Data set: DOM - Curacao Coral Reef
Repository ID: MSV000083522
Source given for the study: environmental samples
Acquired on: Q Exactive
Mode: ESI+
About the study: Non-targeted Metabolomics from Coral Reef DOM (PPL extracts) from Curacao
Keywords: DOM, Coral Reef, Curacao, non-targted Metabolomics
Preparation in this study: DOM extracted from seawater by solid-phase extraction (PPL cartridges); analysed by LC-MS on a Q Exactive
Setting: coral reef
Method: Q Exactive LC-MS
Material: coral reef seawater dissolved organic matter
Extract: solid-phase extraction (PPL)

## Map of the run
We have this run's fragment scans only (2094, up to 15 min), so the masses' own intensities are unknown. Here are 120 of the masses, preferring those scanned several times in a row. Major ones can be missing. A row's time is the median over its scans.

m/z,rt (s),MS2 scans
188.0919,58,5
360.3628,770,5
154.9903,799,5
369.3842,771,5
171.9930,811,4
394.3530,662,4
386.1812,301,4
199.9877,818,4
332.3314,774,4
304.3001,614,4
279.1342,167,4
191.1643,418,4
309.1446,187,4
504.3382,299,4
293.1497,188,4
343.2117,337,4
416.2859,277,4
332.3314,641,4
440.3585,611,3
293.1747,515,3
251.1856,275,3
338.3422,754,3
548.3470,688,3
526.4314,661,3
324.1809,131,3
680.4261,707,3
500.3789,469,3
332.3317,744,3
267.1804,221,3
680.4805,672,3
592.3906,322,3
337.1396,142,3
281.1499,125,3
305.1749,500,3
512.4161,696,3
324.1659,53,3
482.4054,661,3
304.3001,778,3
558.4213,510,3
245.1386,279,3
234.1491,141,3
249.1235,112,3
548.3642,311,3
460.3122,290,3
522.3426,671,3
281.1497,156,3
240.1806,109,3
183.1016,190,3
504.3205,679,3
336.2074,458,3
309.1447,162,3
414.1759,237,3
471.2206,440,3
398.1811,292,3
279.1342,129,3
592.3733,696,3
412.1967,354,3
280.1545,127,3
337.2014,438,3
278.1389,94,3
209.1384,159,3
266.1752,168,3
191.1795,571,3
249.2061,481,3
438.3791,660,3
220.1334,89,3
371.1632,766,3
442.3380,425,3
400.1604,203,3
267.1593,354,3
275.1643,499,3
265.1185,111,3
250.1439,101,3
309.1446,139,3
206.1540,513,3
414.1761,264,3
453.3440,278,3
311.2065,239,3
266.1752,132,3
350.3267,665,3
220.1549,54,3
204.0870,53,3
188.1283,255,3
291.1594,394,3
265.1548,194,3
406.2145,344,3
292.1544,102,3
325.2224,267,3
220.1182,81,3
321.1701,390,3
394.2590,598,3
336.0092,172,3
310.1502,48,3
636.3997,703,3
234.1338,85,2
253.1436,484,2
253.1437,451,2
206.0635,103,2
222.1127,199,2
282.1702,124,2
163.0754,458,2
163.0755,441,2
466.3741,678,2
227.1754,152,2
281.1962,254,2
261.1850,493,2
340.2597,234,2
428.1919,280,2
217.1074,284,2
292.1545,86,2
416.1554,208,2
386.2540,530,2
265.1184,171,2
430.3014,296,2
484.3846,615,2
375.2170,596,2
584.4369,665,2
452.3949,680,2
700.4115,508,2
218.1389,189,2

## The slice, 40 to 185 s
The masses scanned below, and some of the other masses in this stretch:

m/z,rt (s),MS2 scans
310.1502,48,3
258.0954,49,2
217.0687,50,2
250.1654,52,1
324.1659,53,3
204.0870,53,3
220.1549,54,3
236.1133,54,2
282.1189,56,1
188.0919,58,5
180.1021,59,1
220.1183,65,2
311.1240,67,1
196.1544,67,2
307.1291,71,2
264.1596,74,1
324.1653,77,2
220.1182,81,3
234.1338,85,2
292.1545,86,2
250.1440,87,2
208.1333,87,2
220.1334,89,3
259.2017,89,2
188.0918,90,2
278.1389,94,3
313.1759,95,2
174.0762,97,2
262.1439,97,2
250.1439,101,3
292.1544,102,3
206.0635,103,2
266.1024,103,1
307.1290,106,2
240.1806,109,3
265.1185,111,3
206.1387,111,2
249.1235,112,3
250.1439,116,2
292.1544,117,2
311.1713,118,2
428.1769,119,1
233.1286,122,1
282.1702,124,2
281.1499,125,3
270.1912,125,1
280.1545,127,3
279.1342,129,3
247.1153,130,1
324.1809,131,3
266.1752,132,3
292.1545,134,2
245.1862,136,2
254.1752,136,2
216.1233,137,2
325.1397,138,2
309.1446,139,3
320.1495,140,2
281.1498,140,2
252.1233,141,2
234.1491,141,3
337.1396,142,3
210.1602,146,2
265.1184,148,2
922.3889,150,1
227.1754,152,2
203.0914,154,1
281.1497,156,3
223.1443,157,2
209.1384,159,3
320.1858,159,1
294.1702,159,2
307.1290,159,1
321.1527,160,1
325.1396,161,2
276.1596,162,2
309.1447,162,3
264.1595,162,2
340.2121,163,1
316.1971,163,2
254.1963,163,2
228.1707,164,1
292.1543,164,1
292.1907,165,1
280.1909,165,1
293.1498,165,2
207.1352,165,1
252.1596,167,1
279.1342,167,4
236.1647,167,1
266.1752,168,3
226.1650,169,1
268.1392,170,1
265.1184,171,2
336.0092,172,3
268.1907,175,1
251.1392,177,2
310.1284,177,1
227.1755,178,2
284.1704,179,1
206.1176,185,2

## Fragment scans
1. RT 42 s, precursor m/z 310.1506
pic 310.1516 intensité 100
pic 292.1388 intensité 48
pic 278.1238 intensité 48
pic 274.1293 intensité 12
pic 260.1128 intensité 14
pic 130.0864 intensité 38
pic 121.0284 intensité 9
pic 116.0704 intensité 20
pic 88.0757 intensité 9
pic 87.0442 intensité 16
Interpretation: Candidate ion formulas, none certain: C12H24NO8+, score 0.85. Assuming C12H24NO8+: fragment formulas: 292.1388 C12H22NO7+, 278.1238 C11H20NO7+, 274.1293 C12H20NO6+, 260.1128 C11H18NO6+, 130.0864 C6H12NO2+, 121.0284 C7H5O2+, 116.0704 C5H10NO2+, 88.0757 C4H10NO+, 87.0442 C4H7O2+. Losses from the precursor: H2O to 292.1388, CH4O to 278.1238, 2 H2O to 274.1293, C6H12O6 to 130.0864.

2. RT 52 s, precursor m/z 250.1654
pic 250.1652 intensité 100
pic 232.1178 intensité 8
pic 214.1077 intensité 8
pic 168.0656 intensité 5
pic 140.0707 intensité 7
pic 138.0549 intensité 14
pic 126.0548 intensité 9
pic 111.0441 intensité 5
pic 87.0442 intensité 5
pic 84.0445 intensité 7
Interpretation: Fragments with one fitting formula: 87.0442 C4H7O2+.

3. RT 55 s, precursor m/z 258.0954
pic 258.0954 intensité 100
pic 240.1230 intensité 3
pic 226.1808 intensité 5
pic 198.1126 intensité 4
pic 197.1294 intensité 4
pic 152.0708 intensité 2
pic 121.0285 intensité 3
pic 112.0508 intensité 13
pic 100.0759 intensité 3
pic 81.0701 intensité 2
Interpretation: Composition C9H17NNaO6+; not identified further. This ion alone may not settle the call.

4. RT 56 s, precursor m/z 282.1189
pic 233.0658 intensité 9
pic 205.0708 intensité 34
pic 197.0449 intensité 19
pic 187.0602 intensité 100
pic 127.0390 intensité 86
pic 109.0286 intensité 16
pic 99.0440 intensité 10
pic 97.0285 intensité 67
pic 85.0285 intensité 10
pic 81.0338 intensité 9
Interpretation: C10H20NO8+; most likely C10H16O8 as [M+NH4]+. No structure assigned. Confidence 0.98.
Peaks:
81.0338: C5H5O+
85.0285: C4H5O2+ (C6H15NO6 lost)
97.0285: C5H5O2+
99.0440: C5H7O2+ (C5H13NO6 lost)
109.0286: C6H5O2+
127.0390: C6H7O3+
187.0602: C8H11O5+
197.0449: C9H9O5+
205.0708: C8H13O6+ (C2H7NO2 lost)
233.0658: C9H13O7+

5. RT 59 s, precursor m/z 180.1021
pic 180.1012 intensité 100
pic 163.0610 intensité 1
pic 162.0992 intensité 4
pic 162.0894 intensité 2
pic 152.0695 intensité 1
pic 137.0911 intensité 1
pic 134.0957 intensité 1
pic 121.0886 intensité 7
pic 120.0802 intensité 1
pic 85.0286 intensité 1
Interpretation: C10H14NO2+; most likely C10H13NO2 as [M+H]+. No structure assigned. Confidence 0.83. Class: Pyridines and derivatives.
Peaks:
85.0286: C4H5O2+ (C6H9N lost)
120.0802: C8H10N+ (C2H4O2 lost)
121.0886: C8H11N+•
134.0957: C9H12N+ (CH2O2 lost)
180.1012: precursor

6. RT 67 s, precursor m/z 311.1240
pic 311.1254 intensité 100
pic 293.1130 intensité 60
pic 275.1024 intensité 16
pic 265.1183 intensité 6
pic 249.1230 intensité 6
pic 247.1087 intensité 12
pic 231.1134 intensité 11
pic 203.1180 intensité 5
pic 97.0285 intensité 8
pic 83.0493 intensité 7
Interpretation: C14H19N2O6+; most likely C14H18N2O6 as [M+H]+. No structure assigned. Confidence 0.89.
Peaks:
83.0493: C5H7O+
97.0285: C5H5O2+
203.1180: C12H15N2O+ (C2H4O5 lost)
231.1134: C13H15N2O2+ (CH4O4 lost)
247.1087: C13H15N2O3+ (CH2O2 + H2O lost)
249.1230: C13H17N2O3+ (CH2O3 lost)
265.1183: C13H17N2O4+ (CH2O2 lost)
275.1024: C14H15N2O4+ (2 H2O lost)
293.1130: C14H17N2O5+ (H2O lost)
311.1254: precursor
Chance of each structure for C14H18N2O6 [M+H]+:
O=C(O)CCCNC1=CC(=O)C(NCCCC(=O)O)=CC1=O, p=0.14
O=C(O)CCCCNC=CC1=CC(C(=O)O)=NC(C(=O)O)C1 (in silico), p=0.06
something else, p=0.80

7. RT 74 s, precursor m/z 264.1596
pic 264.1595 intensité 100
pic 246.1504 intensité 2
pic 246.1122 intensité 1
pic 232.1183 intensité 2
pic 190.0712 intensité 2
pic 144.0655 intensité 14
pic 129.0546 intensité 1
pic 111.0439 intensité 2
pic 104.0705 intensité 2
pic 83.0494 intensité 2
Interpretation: Composition C15H22NO3+; not identified further. Confidence 0.95.
Peaks:
83.0494: C5H7O+ (C10H15NO2 lost)
104.0705: C4H10NO2+ (C11H12O lost)
111.0439: C6H7O2+ (C9H15NO lost)
129.0546: C6H9O3+ (C9H13N lost)
144.0655: C6H10NO3+ (C9H12 lost)
264.1595: precursor

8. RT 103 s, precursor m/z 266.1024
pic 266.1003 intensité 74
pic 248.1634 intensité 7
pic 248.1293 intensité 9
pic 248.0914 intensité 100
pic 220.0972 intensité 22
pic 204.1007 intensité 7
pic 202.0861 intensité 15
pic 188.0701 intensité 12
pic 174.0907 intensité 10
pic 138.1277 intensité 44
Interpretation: C13H16NO5+; most likely C13H15NO5 as [M+H]+. No structure assigned. Confidence 0.89.
Peaks:
174.0907: C11H12NO+ (C2H4O4 lost)
188.0701: C11H10NO2+ (C2H6O3 lost)
202.0861: C12H12NO2+ (CH2O2 + H2O lost)
220.0972: C12H14NO3+ (CH2O2 lost)
248.0914: C13H14NO4+ (H2O lost)
266.1003: precursor

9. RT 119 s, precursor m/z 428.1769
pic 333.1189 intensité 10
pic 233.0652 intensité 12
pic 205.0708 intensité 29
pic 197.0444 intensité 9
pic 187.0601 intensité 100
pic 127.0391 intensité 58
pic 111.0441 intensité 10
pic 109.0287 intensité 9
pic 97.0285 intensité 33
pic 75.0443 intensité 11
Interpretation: C16H30NO12+; most likely C16H26O12 as [M+NH4]+. No structure assigned. Confidence 0.99.
Peaks:
75.0443: C3H7O2+
97.0285: C5H5O2+
109.0287: C6H5O2+
111.0441: C6H7O2+
127.0391: C6H7O3+
187.0601: C8H11O5+
197.0444: C9H9O5+
205.0708: C8H13O6+
233.0652: C9H13O7+ (C7H17NO5 lost)
333.1189: C14H21O9+

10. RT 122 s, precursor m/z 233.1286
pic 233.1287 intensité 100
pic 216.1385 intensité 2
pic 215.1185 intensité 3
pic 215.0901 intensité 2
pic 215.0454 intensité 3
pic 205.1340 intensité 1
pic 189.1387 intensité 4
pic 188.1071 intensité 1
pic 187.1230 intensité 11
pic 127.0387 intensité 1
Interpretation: Composition C13H17N2O2+; not identified further. Confidence 1.00.
Peaks:
187.1230: C12H15N2+ (CH2O2 lost)
188.1071: C12H14NO+ (CH3NO lost)
189.1387: C12H17N2+ (CO2 lost)
205.1340: C12H17N2O+ (CO lost)
215.1185: C13H15N2O+ (H2O lost)
233.1287: precursor

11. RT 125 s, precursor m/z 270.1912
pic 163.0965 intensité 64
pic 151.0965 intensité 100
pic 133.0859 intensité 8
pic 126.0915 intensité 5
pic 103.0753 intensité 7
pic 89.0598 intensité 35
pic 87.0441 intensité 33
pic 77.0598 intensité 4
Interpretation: Tentative composition C11H28NO6+. Confidence 0.73.
Peaks:
77.0598: C3H9O2+ (C8H19NO4 lost)
87.0441: C4H7O2+
89.0598: C4H9O2+
103.0753: C5H11O2+
133.0859: C6H13O3+
151.0965: C6H15O4+ (C5H13NO2 lost)

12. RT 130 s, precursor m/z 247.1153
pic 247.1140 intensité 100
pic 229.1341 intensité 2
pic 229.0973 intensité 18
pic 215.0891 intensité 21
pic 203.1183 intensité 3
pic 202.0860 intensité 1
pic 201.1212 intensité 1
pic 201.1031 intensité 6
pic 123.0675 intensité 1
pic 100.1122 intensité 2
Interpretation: Losses from the precursor: CH4O to 215.0891. Fragments with one fitting formula: 100.1122 C6H14N+.

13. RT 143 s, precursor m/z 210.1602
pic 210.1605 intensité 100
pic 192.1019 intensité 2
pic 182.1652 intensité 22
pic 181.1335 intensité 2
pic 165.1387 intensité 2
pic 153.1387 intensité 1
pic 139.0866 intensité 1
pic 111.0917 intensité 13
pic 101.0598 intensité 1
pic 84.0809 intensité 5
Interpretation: C11H20N3O+; most likely C11H19N3O as [M+H]+. No structure assigned. Confidence 0.72. Class: Carboxylic acids and derivatives.
Peaks:
84.0809: C5H10N+ (C6H10N2O lost)
111.0917: C6H11N2+ (C5H9NO lost)
139.0866: C7H11N2O+ (C4H9N lost)
153.1387: C9H17N2+ (C2H3NO lost)
165.1387: C10H17N2+ (CH3NO lost)
181.1335: C10H17N2O+ (CH3N lost)
182.1652: C10H20N3+ (CO lost)
210.1605: precursor

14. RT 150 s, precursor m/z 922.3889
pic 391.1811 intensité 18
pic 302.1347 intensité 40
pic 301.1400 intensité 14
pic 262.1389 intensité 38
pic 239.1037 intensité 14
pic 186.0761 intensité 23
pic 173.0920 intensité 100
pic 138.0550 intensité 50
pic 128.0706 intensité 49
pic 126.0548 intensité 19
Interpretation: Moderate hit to (NAG)(anNAM)-AemA, C1(OC2OC(CO)C(O)C(O)C2NC(C)=O)C2COC(O2)C(NC(C)=O)C1OC(C)C(=O)NC(C)C(=O)NC(CCC(=O)NC(CCCC(N)C(=O)O)C(=O)NC(C)C(=O)O)C(=O)O; C37H59N7O20 as [M+H]+. The formula is firmer than the structure. Belongs to Organic acids and derivatives / Carboxylic acids and derivatives.
Peaks:
126.0548: C6H8NO2+
128.0706: C6H10NO2+
138.0550: C7H8NO2+
173.0920: C7H13N2O3+
186.0761: C8H12NO4+
239.1037: C12H11N6+
262.1389: C10H20N3O5+
302.1347: C12H20N3O6+

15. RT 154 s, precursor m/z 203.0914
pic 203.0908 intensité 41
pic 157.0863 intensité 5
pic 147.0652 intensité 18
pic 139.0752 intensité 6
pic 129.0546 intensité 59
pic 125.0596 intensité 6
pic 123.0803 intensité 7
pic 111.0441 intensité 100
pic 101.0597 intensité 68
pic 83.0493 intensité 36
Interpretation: C9H15O5+; most likely C9H14O5 as [M+H]+. No structure assigned. Confidence 0.70.
Peaks:
83.0493: C5H7O+ (C4H8O4 lost)
101.0597: C5H9O2+ (C4H6O3 lost)
111.0441: C6H7O2+ (C3H8O3 lost)
123.0803: C8H11O+ (CH4O4 lost)
125.0596: C7H9O2+ (C2H6O3 lost)
129.0546: C6H9O3+ (C3H6O2 lost)
139.0752: C8H11O2+ (CH2O2 + H2O lost)
147.0652: C6H11O4+ (C3H4O lost)
157.0863: C8H13O3+ (CH2O2 lost)
203.0908: precursor
Chance of each structure:
6-(2,3-dihydroxypropoxy)-6-oxohexanoic acid, O=C(O)CCCCC(=O)OCC(O)CO as [M+H-H2O]+, p=0.09
6-(oxiran-2-ylmethoxy)-6-oxohexanoic acid, O=C(O)CCCCC(=O)OCC1CO1 as [M+H]+, p=0.03
O=C1CCCCC(=O)OCC(O)CO1 as [M+H]+ (in silico), p=0.03
something else, p=0.85

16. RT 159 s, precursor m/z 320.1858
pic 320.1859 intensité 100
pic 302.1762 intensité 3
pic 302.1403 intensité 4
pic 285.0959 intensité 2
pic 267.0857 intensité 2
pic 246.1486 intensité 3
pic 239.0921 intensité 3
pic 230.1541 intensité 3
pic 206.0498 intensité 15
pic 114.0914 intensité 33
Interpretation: Tentative composition C18H26NO4+. Confidence 0.75.
Peaks:
114.0914: C6H12NO+
230.1541: C15H20NO+ (C3H6O3 lost)
246.1486: C15H20NO2+ (C3H6O2 lost)
320.1859: precursor

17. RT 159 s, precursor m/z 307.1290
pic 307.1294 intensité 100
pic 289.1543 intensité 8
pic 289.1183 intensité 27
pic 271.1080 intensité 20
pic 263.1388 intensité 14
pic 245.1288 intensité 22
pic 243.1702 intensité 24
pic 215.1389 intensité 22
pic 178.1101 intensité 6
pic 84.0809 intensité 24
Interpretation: Tentative composition C15H19N2O5+. May be an in-source fragment. Confidence 0.77.
Peaks:
84.0809: C5H10N+
178.1101: C10H14N2O+•
245.1288: C14H17N2O2+ (CH2O3 lost)
263.1388: C14H19N2O3+ (CO2 lost)
271.1080: C15H15N2O3+ (2 H2O lost)
289.1183: C15H17N2O4+ (H2O lost)
307.1294: precursor

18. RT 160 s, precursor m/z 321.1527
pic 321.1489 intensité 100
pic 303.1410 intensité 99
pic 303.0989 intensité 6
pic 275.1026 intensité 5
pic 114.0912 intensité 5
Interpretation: Candidate ion formulas, none certain: C18H25O3S+, score 0.13. Losses from the precursor: H2O to 303.1410. Fragments with one fitting formula: 114.0912 C6H12NO+.

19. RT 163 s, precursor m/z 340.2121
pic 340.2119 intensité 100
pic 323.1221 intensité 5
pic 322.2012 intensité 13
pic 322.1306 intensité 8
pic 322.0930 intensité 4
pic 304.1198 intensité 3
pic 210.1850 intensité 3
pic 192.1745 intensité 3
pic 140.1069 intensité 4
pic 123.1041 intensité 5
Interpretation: Tentative composition C18H30NO5+.

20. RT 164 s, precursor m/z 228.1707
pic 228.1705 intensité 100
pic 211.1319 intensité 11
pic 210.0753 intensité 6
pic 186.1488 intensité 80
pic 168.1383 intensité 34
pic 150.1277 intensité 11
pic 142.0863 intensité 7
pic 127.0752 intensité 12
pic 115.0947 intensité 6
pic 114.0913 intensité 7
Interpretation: Tentative composition C11H22N3O2+. Confidence 0.52.
Peaks:
114.0913: C6H12NO+ (C5H10N2O lost)
127.0752: C7H11O2+ (C4H11N3 lost)
142.0863: C7H12NO2+ (C4H10N2 lost)
150.1277: C10H16N+ (CH6N2O2 lost)
168.1383: C10H18NO+ (CH4N2O lost)
186.1488: C10H20NO2+ (CH2N2 lost)
228.1705: precursor

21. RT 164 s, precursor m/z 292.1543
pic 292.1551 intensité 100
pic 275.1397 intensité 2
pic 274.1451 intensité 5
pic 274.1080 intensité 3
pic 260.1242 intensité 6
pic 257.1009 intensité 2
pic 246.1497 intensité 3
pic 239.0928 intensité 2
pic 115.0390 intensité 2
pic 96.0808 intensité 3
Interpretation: Composition C16H22NO4+; not identified further. Confidence 0.95.
Peaks:
96.0808: C6H10N+ (C10H12O4 lost)
115.0390: C5H7O3+ (C11H15NO lost)
246.1497: C15H20NO2+ (CH2O2 lost)
292.1551: precursor

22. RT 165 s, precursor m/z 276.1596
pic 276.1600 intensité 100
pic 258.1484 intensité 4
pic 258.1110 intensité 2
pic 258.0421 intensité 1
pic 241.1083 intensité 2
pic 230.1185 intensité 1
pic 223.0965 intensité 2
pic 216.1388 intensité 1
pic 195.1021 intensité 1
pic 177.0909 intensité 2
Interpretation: Tentative composition C16H22NO3+. Confidence 0.88.
Peaks:
177.0909: C11H13O2+ (C5H9NO lost)
195.1021: C11H15O3+ (C5H7N lost)
216.1388: C14H18NO+ (C2H4O2 lost)
230.1185: C14H16NO2+ (C2H6O lost)
258.1484: C16H20NO2+ (H2O lost)
276.1600: precursor

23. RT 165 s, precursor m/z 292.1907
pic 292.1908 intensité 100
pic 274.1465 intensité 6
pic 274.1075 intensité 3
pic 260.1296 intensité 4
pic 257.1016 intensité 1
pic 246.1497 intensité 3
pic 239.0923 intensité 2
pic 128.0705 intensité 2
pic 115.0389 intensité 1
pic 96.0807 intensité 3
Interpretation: Tentative composition C17H26NO3+.

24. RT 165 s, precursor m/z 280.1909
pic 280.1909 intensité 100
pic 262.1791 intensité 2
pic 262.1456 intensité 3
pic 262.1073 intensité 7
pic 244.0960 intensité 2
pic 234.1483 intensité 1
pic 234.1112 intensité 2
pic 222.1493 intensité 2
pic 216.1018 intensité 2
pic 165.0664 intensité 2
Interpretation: Tentative composition C16H26NO3+. This scan alone may not settle the call.

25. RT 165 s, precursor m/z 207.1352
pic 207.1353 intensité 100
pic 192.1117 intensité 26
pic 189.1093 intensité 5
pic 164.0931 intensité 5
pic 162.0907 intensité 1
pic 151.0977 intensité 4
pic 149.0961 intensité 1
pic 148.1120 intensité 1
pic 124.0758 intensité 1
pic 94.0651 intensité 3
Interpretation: Tentative composition C9H15N6+. Confidence 0.55.
Peaks:
94.0651: C6H8N+ (C3H7N5 lost)
151.0977: C7H11N4+ (C2H4N2 lost)
164.0931: C7H10N5+ (C2H5N lost)
192.1117: C8H12N6+•
207.1353: precursor

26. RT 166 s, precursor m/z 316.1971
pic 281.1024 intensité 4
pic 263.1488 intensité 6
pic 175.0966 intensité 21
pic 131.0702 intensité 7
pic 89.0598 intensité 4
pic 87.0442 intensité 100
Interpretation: Tentative composition C12H30NO8+. Confidence 0.66.
Peaks:
87.0442: C4H7O2+
89.0598: C4H9O2+
131.0702: C6H11O3+
263.1488: C12H23O6+ (2 H2O + NH3 lost)

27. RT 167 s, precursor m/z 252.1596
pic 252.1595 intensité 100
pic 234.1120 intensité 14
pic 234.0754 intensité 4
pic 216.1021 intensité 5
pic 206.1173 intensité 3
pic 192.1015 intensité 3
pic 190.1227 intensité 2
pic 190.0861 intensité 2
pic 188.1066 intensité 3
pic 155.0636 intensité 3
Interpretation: Tentative composition C14H22NO3+.

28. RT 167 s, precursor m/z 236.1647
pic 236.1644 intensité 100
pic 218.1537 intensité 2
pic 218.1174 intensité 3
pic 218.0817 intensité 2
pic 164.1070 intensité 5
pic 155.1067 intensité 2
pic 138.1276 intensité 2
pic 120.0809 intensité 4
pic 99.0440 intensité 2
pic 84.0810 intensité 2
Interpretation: Composition C14H22NO2+; not identified further. Confidence 0.97.
Peaks:
84.0810: C5H10N+ (C9H12O2 lost)
99.0440: C5H7O2+ (C9H15N lost)
120.0809: C8H10N+ (C6H12O2 lost)
138.1276: C9H16N+ (C5H6O2 lost)
155.1067: C9H15O2+ (C5H7N lost)
164.1070: C10H14NO+ (C4H8O lost)
218.1537: C14H20NO+ (H2O lost)
236.1644: precursor

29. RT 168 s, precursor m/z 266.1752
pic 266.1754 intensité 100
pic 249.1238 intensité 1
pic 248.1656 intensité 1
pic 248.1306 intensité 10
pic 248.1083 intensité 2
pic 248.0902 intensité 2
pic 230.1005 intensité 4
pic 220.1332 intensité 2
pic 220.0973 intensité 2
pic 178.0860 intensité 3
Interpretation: Tentative composition C15H24NO3+.

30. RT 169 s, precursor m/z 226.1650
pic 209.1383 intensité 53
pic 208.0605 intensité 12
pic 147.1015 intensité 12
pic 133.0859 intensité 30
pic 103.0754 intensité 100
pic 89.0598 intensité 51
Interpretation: Likely COCCOCCOCCOCCO (C9H20O5, [M+NH4]+). Confidence 0.81. Class: Organooxygen compounds.
Peaks:
89.0598: C4H9O2+
103.0754: C5H11O2+
133.0859: C6H13O3+
147.1015: C7H15O3+
209.1383: C9H21O5+ (NH3 lost)
Chance of each structure for C9H20O5 [M+NH4]+:
COCCOCCOCCOCCO, p=0.81
something else, p=0.19

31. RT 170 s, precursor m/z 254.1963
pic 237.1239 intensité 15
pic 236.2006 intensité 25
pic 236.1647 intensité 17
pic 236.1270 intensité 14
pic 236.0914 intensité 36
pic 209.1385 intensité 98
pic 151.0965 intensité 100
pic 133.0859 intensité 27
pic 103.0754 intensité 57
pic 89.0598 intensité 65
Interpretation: C11H28NO5+; most likely C11H24O5 as [M+NH4]+. No structure assigned. Confidence 0.88.
Peaks:
89.0598: C4H9O2+
103.0754: C5H11O2+
133.0859: C6H13O3+
151.0965: C6H15O4+ (C5H13NO lost)
209.1385: C9H21O5+ (C2H7N lost)

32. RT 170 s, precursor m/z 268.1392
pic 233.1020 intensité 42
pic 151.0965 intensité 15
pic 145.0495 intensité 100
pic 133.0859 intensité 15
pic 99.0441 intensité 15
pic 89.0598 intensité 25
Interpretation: C10H22NO7+; most likely C10H18O7 as [M+NH4]+. No structure assigned. Confidence 1.00.
Peaks:
89.0598: C4H9O2+ (C6H13NO5 lost)
99.0441: C5H7O2+
133.0859: C6H13O3+ (C4H9NO4 lost)
145.0495: C6H9O4+
151.0965: C6H15O4+ (C4H7NO3 lost)
233.1020: C10H17O6+ (H2O + NH3 lost)
Chance of each structure for C10H18O7 [M+NH4]+:
4-[2-[2-(2-hydroxyethoxy)ethoxy]ethoxy]-4-oxobutanoic acid, O=C(O)CCC(=O)OCCOCCOCCO (in silico), p=0.14
something else, p=0.86

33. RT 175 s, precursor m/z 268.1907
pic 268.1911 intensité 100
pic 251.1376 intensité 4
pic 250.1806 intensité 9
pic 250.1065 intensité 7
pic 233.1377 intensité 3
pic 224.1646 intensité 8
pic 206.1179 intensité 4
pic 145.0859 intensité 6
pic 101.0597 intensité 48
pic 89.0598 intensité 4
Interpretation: Composition C15H26NO3+; not identified further. Confidence 0.99.
Peaks:
101.0597: C5H9O2+ (C10H17NO lost)
145.0859: C7H13O3+ (C8H13N lost)
206.1179: C12H16NO2+
224.1646: C13H22NO2+ (C2H4O lost)
250.1806: C15H24NO2+ (H2O lost)
268.1911: precursor

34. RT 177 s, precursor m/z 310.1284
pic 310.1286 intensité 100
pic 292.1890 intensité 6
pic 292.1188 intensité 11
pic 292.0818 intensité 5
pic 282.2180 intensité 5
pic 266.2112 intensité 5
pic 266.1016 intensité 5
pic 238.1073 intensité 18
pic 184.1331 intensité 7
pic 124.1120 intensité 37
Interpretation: Tentative composition C15H20NO6+. This ion alone may not settle the call. Confidence 0.68.
Peaks:
124.1120: C8H14N+ (C7H6O6 lost)
238.1073: C12H16NO4+ (C3H4O2 lost)
266.1016: C13H16NO5+ (C2H4O lost)
292.1188: C15H18NO5+ (H2O lost)
310.1286: precursor

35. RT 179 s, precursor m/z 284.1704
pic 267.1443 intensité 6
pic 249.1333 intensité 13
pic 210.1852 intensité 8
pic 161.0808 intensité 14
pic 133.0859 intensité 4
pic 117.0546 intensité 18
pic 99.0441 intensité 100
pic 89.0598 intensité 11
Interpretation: C11H26NO7+; most likely C11H22O7 as [M+NH4]+. No structure assigned. Confidence 0.98.
Peaks:
89.0598: C4H9O2+ (C7H17NO5 lost)
99.0441: C5H7O2+
117.0546: C5H9O3+
133.0859: C6H13O3+ (C5H13NO4 lost)
249.1333: C11H21O6+ (H2O + NH3 lost)
267.1443: C11H23O7+ (NH3 lost)
Chance of each structure for C11H22O7 [M+NH4]+:
O=C(O)CCOCCOCCOCCOCCO (in silico), p=0.10
O=C(CCOCCOCCOCCO)OCCO (in silico), p=0.05
something else, p=0.85

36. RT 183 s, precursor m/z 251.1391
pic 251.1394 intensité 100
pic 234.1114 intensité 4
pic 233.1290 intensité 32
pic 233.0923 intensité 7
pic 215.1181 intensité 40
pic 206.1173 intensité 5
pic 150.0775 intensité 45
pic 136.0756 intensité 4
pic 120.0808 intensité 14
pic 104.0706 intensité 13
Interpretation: C13H19N2O3+; most likely C13H18N2O3 as [M+H]+. No structure assigned. Confidence 0.71.
Peaks:
104.0706: C4H10NO2+ (C9H9NO lost)
120.0808: C8H10N+ (C5H9NO3 lost)
136.0756: C8H10NO+ (C5H9NO2 lost)
206.1173: C12H16NO2+ (CH3NO lost)
215.1181: C13H15N2O+ (2 H2O lost)
233.1290: C13H17N2O2+ (H2O lost)
251.1394: precursor

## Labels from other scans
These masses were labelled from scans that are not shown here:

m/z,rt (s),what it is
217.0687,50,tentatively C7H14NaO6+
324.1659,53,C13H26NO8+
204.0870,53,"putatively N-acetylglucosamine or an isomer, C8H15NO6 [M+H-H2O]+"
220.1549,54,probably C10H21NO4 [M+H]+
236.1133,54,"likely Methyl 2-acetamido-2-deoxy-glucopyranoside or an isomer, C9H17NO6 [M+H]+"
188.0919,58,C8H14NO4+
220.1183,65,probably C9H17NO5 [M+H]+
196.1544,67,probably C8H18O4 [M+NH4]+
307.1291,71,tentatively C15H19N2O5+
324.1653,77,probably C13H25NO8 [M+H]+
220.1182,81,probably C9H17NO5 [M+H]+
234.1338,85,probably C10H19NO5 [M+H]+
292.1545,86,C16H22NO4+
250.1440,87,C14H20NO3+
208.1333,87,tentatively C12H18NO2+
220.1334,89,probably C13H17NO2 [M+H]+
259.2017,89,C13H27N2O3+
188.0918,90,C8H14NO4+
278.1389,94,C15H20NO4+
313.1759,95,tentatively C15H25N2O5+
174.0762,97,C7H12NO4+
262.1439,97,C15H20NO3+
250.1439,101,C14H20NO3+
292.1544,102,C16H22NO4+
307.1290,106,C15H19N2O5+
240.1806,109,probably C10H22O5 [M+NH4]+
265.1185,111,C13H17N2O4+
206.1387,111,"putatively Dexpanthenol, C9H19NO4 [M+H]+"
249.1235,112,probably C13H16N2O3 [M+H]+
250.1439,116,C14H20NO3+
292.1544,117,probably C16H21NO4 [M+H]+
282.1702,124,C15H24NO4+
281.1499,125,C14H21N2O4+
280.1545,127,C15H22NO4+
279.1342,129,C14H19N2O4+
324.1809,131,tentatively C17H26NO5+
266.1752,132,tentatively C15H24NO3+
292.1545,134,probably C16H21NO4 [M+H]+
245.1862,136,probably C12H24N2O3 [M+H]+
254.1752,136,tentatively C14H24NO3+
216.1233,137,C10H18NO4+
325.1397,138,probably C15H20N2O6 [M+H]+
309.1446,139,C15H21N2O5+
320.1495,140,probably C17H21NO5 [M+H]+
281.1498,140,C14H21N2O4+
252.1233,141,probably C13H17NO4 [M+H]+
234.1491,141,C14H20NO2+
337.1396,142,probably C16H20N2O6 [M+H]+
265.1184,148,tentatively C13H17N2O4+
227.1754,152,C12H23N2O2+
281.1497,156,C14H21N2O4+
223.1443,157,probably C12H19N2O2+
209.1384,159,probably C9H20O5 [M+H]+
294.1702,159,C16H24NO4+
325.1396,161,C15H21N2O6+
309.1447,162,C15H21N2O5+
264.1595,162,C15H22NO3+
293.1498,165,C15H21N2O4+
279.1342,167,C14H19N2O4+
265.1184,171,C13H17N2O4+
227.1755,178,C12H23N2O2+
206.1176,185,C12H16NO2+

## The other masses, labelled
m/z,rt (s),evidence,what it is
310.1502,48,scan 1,no label
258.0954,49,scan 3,probably C9H17NNaO6+
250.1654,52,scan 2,no label
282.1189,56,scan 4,probably C10H16O8 [M+NH4]+
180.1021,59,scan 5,probably C10H13NO2 [M+H]+
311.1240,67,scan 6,probably C14H18N2O6 [M+H]+
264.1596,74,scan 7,C15H22NO3+
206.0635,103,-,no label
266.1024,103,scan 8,probably C13H15NO5 [M+H]+
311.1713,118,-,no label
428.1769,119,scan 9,probably C16H26O12 [M+NH4]+
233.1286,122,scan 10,C13H17N2O2+
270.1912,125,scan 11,tentatively C11H28NO6+
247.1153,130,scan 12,no label
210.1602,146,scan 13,probably C11H19N3O [M+H]+
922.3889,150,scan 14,"tentatively (NAG)(anNAM)-AemA or an isomer, C37H59N7O20 [M+H]+"
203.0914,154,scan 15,probably C9H14O5 [M+H]+
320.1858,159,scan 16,tentatively C18H26NO4+
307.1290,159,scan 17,tentatively C15H19N2O5+
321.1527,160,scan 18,no label
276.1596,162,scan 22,tentatively C16H22NO3+
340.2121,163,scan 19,tentatively C18H30NO5+
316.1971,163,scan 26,"tentatively C12H30NO8+, in a PEG-type series, so probably a contaminant"
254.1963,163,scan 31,probably C11H24O5 [M+NH4]+
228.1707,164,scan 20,tentatively C11H22N3O2+
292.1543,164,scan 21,C16H22NO4+
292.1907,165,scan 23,tentatively C17H26NO3+
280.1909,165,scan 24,tentatively C16H26NO3+
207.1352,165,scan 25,tentatively C9H15N6+
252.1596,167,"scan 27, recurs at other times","tentatively C14H22NO3+ (perhaps background, or a peak's tail)"
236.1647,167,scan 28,C14H22NO2+
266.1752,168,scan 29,tentatively C15H24NO3+
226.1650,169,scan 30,"likely COCCOCCOCCOCCO, C9H20O5 [M+NH4]+, usually a lab contaminant"
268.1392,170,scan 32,probably C10H18O7 [M+NH4]+
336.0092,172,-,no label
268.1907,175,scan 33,C15H26NO3+
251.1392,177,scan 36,probably C13H18N2O3 [M+H]+
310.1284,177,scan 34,tentatively C15H20NO6+
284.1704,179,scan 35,probably C11H22O7 [M+NH4]+